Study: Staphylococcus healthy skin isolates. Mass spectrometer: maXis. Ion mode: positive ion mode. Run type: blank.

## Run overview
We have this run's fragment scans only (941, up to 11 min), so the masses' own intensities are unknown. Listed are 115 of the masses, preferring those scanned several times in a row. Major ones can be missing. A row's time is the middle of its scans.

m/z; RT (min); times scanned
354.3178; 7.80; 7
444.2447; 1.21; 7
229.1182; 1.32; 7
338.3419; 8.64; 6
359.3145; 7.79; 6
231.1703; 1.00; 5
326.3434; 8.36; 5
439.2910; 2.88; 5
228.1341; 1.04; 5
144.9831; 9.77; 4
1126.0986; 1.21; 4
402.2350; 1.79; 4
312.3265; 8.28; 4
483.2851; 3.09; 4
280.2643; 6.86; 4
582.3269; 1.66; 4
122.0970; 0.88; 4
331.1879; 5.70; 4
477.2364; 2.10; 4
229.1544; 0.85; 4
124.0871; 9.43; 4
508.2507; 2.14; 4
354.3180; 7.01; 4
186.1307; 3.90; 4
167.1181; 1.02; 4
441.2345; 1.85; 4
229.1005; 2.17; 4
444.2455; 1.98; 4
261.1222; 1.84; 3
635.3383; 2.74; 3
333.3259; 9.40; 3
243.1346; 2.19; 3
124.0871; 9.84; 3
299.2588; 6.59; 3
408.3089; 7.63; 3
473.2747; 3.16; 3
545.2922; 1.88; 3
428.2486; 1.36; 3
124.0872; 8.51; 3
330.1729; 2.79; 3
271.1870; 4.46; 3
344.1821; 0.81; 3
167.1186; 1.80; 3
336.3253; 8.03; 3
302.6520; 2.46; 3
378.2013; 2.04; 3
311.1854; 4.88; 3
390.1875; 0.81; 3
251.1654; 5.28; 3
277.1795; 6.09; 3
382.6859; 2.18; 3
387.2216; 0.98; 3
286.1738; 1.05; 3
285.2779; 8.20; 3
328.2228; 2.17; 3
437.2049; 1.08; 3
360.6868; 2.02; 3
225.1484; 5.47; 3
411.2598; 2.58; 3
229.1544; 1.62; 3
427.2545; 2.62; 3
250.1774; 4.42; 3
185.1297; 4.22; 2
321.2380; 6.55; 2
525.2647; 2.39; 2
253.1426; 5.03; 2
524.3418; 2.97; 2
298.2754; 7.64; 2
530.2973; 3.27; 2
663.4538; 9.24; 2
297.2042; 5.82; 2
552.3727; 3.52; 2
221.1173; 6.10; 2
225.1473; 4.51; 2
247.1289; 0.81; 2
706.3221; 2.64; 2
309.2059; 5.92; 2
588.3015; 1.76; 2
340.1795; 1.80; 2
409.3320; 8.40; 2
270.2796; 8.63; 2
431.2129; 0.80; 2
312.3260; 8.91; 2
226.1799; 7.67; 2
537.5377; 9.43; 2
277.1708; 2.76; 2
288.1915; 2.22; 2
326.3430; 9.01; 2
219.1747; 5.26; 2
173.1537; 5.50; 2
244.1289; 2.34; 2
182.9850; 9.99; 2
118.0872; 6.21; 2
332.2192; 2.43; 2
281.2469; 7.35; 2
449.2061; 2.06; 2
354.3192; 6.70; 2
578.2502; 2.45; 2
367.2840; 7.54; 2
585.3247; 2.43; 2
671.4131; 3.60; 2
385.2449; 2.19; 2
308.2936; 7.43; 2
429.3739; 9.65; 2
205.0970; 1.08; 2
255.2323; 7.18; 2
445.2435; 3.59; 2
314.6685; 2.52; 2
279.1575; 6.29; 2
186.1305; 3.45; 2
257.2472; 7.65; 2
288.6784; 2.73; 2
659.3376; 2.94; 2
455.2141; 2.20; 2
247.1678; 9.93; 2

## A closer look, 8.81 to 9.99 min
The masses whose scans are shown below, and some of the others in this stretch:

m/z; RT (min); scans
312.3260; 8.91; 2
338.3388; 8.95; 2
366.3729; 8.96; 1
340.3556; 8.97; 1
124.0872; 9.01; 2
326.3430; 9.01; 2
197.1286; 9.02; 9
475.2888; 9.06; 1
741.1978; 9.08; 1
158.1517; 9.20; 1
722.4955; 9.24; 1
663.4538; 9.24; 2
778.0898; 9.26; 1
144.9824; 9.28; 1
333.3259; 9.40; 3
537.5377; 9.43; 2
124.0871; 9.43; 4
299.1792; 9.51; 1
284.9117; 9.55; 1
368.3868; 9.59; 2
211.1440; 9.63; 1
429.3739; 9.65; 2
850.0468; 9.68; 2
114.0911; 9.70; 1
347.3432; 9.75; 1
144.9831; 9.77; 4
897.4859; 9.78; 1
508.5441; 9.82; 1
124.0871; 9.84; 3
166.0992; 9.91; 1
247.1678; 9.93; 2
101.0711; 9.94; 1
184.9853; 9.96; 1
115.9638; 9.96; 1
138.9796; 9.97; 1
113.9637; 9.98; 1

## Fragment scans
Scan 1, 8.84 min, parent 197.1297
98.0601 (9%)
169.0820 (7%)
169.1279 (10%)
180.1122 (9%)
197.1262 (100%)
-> Composition C10H17N2O2+; not identified further. A better scan would help confirm this.

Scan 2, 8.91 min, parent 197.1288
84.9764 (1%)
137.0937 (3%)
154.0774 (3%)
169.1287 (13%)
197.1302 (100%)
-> Composition C10H17N2O2+; not identified further. A better scan would help confirm this.

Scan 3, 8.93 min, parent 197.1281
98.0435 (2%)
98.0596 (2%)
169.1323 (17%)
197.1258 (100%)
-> C10H17N2O2+; most likely C10H16N2O2 as [M+H]+. No structure assigned. Estimated probability 0.84.
Peak assignments: 98.0596 = C5H8NO+ (loss of C5H9NO); 169.1323 = C9H17N2O+ (loss of CO); 197.1258 = C10H17N2O2+ (precursor)

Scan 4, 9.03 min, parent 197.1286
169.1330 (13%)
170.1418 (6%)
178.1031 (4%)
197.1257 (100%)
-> Best ion formula, uncertain: C10H17N2O2+. Estimated probability 0.71.
Peak assignments: 169.1330 = C9H17N2O+ (loss of CO)

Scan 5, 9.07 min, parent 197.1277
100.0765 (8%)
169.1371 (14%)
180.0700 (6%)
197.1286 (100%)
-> Composition C10H17N2O2+; not identified further. A better scan would help confirm this.

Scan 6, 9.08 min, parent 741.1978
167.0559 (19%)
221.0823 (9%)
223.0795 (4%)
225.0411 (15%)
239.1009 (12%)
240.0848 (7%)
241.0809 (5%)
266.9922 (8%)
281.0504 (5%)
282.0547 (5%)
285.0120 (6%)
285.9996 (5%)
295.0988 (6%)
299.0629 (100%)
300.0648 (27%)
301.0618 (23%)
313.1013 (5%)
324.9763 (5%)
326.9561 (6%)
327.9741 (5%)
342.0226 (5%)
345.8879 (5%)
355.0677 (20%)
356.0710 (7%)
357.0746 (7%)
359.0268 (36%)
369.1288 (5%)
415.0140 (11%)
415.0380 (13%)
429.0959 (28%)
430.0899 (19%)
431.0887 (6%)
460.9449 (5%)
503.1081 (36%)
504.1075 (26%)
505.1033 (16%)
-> Likely siloxane background ion. Estimated probability 0.95.

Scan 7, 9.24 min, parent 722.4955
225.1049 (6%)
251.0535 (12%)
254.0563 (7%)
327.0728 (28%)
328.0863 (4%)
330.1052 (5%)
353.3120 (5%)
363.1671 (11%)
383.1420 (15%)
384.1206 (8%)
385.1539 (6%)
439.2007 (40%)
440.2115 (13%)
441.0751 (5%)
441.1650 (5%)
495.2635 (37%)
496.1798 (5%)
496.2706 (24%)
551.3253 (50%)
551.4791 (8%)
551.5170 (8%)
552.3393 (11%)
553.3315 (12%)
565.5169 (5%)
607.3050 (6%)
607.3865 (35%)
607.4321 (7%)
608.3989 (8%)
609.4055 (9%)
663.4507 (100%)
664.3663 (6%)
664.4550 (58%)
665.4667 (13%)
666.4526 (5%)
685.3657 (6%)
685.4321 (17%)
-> Tentative formulas, best first: C37H73NO10P+, score 0.13. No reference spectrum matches.

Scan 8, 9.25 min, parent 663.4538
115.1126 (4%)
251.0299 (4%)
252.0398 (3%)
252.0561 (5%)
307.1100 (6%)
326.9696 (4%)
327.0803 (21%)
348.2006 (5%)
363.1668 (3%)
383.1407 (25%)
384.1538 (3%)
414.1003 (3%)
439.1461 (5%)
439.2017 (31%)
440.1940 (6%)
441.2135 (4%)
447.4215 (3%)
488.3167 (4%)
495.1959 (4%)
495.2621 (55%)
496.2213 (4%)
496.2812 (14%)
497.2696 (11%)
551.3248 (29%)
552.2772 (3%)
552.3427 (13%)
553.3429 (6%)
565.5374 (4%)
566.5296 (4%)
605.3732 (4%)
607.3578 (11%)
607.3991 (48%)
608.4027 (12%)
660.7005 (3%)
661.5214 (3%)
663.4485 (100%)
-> C42H64O4P+; most likely C42H63O4P as [M+H]+. No structure assigned. Estimated probability 0.84.
Ranked candidates for C42H63O4P [M+H]+: Tris(2,4-di-tert-butylphenyl)phosphate, CC(C)(C)c1ccc(OP(=O)(Oc2ccc(C(C)(C)C)cc2C(C)(C)C)Oc2ccc(C(C)(C)C)cc2C(C)(C)C)c(C(C)(C)C)c1, p=0.20; tris(2,5-ditert-butylphenyl) phosphate, CC(C)(C)c1ccc(C(C)(C)C)c(OP(=O)(Oc2cc(C(C)(C)C)ccc2C(C)(C)C)Oc2cc(C(C)(C)C)ccc2C(C)(C)C)c1, p=0.03; not listed, p=0.77
Peak assignments: 115.1126 = C7H15O+; 383.1407 = C22H24O4P+; 439.2017 = C26H32O4P+; 441.2135 = C26H34O4P+; 495.2621 = C30H40O4P+ (loss of C12H24); 551.3248 = C34H48O4P+ (loss of C8H16); 553.3429 = C34H50O4P+ (loss of C8H14); 605.3732 = C38H54O4P+ (loss of C4H10); 663.4485 = C42H64O4P+ (precursor)

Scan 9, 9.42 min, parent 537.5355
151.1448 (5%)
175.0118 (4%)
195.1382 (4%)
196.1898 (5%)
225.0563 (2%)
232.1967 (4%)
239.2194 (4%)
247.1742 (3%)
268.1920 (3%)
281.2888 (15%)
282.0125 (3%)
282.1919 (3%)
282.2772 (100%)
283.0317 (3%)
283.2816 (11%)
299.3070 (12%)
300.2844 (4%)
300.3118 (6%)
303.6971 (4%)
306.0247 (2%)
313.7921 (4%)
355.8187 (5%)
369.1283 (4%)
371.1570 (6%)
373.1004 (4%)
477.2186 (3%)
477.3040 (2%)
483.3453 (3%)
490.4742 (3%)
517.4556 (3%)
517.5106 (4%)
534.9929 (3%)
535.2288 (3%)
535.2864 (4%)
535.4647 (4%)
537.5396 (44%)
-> Tentatively N-[2-(hexadecanoylamino)ethyl]hexadecanamide, CCCCCCCCCCCCCCCC(=O)NCCNC(=O)CCCCCCCCCCCCCCC or a related isomer (C34H68N2O2, [M+H]+). A better scan would help confirm this. Estimated probability 0.70.
Peak assignments: 282.2772 = C18H36NO+; 299.3070 = C18H39N2O+; 537.5396 = C34H69N2O2+ (precursor)

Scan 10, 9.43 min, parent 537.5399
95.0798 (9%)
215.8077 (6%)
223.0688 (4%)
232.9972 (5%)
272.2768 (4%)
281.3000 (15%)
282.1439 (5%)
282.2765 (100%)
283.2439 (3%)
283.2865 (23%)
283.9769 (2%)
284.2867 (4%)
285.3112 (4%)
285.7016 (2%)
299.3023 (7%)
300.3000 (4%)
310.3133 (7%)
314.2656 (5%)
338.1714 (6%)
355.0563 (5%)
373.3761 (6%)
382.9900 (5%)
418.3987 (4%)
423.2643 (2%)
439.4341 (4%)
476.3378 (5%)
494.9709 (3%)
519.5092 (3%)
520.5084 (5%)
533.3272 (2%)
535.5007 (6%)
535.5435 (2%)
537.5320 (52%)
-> Tentatively N-[2-(hexadecanoylamino)ethyl]hexadecanamide, CCCCCCCCCCCCCCCC(=O)NCCNC(=O)CCCCCCCCCCCCCCC or a related isomer (C34H68N2O2, [M+H]+). Estimated probability 0.65. Likely class: Fatty Acyls.
Peak assignments: 282.2765 = C18H36NO+; 299.3023 = C18H39N2O+; 310.3133 = C20H40NO+; 373.3761 = C22H49N2O2+ (loss of C12H20); 520.5084 = C34H66NO2+ (loss of NH3); 537.5320 = C34H69N2O2+ (precursor)

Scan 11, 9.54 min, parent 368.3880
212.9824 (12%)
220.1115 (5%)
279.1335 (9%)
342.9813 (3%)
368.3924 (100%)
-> Best ion formula, uncertain: C24H50NO+.

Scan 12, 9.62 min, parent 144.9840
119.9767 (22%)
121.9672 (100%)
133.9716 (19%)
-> Composition C5H2N2NaS+; not identified further. A better scan would help confirm this. Some main peaks are unassigned, so the spectrum may be mixed.

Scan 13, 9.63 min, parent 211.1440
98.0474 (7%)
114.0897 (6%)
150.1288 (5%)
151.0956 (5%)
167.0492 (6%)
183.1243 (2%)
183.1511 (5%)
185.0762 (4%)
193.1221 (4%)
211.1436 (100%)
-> C11H19N2O2+; most likely C11H18N2O2 as [M+H]+. No structure assigned. A better scan would help confirm this. Estimated probability 0.76.
Ranked candidates for C11H18N2O2 [M+H]+: Cyclo(proline-leucine), CC(C)CC1NC(=O)C2CCCN2C1=O, p=0.34; CCCCC1NC(=O)C2CCCN2C1=O, p=0.04; not listed, p=0.62
Peak assignments: 114.0897 = C6H12NO+ (loss of C5H7NO); 150.1288 = C10H16N+ (loss of CH3NO2); 183.1511 = C10H19N2O+ (loss of CO); 211.1436 = C11H19N2O2+ (precursor)

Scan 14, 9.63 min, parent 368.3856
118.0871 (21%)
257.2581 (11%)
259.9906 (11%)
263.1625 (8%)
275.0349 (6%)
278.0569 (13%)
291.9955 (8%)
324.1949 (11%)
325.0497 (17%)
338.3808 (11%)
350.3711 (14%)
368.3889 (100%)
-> Best ion formula, uncertain: C24H50NO+. A better scan would help confirm this.

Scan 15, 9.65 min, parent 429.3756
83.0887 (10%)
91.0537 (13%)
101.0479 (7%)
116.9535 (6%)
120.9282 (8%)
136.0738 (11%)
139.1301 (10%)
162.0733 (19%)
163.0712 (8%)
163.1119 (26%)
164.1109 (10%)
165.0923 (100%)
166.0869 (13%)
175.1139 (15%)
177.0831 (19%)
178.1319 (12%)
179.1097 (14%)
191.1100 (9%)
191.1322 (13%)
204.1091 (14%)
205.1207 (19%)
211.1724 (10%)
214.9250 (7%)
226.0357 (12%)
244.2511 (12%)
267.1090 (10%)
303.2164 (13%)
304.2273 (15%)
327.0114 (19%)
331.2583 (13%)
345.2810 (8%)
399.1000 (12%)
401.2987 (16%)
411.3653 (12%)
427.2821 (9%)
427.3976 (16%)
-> Composition C29H49O2+; not identified further. A better scan would help confirm this.

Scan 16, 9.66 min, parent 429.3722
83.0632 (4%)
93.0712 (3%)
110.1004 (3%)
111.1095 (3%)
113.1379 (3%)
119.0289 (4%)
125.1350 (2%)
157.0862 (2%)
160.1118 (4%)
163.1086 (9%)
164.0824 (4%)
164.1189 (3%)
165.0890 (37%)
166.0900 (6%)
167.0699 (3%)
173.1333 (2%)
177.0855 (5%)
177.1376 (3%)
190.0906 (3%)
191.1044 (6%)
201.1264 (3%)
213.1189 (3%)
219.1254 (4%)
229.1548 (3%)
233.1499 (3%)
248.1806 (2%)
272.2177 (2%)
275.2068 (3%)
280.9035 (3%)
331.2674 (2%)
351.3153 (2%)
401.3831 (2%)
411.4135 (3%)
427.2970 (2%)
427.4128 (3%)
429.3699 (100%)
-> Composition C29H49O2+; not identified further. Estimated probability 0.93.
Peak assignments: 93.0712 = C7H9+; 165.0890 = C10H13O2+; 173.1333 = C13H17+; 191.1044 = C12H15O2+; 201.1264 = C14H17O+; 429.3699 = C29H49O2+ (precursor)

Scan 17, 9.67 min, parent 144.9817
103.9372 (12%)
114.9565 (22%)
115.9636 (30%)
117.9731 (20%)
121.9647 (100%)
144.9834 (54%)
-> Best ion formula, uncertain: C5H2N2NaS+. Some main peaks are unassigned, so the spectrum may be mixed.

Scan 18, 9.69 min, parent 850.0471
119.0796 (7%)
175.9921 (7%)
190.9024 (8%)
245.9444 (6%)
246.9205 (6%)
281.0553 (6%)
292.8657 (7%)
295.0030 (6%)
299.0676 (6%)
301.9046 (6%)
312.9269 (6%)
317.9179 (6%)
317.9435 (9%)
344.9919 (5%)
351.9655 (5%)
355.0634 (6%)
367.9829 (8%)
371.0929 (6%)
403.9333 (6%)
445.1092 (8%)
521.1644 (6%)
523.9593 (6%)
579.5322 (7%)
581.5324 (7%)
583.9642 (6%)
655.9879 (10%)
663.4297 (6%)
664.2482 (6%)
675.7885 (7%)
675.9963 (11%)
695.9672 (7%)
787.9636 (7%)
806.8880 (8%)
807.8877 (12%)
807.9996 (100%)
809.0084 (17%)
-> Precursor loses C3H6 to 807.9996. Low-mass fragments fit 119.0796 C4H11N2O2+. Formula: undetermined. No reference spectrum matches.

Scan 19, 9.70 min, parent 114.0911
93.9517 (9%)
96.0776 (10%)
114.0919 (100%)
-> Composition C6H12NO+; not identified further. Another ion of the same compound would help confirm this.

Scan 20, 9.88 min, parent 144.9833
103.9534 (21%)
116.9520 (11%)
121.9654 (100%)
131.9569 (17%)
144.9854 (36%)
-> Best ion formula, uncertain: C5H2N2NaS+. A better scan would help confirm this. Some main peaks are unassigned, so the spectrum may be mixed.

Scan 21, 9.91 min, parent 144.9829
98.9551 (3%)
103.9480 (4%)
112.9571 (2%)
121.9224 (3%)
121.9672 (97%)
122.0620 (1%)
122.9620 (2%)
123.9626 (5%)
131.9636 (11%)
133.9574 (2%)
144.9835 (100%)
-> Likely inorganic or metal-containing ion. Estimated probability 0.80.

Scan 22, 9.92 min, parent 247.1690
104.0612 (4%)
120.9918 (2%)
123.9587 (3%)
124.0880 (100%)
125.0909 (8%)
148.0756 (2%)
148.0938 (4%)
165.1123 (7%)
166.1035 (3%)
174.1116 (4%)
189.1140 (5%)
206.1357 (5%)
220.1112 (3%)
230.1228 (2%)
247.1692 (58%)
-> Best ion formula, uncertain: C12H19N6+. Estimated probability 0.74.
Peak assignments: 124.0880 = C6H10N3+ (loss of C6H9N3); 165.1123 = C8H13N4+ (loss of C4H6N2); 189.1140 = C10H13N4+ (loss of C2H6N2)

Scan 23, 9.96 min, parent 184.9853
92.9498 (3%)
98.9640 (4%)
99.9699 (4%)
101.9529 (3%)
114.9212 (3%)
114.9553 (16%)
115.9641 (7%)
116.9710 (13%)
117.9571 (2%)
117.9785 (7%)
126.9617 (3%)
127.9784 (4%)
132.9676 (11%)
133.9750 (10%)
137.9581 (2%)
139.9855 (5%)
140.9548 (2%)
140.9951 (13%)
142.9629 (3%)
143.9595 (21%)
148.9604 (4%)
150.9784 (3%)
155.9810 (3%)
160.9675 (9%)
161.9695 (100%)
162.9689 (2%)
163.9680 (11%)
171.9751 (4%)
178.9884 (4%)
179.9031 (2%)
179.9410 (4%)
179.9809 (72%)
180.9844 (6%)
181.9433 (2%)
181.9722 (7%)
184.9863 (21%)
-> Likely inorganic or metal-containing ion. Estimated probability 0.80.

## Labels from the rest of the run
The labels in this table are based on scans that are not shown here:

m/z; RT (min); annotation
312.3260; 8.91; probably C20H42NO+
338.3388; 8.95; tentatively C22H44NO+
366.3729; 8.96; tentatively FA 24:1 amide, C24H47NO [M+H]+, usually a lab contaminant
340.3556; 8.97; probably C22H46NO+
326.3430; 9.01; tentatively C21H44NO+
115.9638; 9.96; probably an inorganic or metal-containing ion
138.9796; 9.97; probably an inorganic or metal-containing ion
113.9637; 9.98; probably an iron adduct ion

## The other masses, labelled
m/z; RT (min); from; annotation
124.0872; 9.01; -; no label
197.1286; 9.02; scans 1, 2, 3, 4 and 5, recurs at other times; probably C10H16N2O2 [M+H]+ (perhaps background, or a peak's tail)
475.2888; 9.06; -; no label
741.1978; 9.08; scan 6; probably a siloxane background ion
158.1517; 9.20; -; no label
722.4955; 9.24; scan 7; no label
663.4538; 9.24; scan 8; probably C42H63O4P [M+H]+
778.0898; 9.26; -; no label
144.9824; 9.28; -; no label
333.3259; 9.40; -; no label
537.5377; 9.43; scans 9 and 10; tentatively N-[2-(hexadecanoylamino)ethyl]hexadecanamide or an isomer, C34H68N2O2 [M+H]+, usually a lab contaminant
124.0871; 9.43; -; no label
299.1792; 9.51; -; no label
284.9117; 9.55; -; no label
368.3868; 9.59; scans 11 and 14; tentatively C24H50NO+
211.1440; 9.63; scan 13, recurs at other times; probably C11H18N2O2 [M+H]+ (perhaps background, or a peak's tail)
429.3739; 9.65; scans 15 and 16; probably C29H49O2+
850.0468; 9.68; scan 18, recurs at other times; no label (perhaps background, or a peak's tail)
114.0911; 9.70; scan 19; probably C6H12NO+
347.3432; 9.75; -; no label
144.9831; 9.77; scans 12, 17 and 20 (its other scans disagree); probably C5H2N2NaS+ (the spectrum may be mixed)
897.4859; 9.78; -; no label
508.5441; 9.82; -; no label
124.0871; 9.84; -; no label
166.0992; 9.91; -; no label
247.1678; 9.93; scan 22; tentatively C12H19N6+
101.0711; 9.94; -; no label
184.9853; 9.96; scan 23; probably an inorganic or metal-containing ion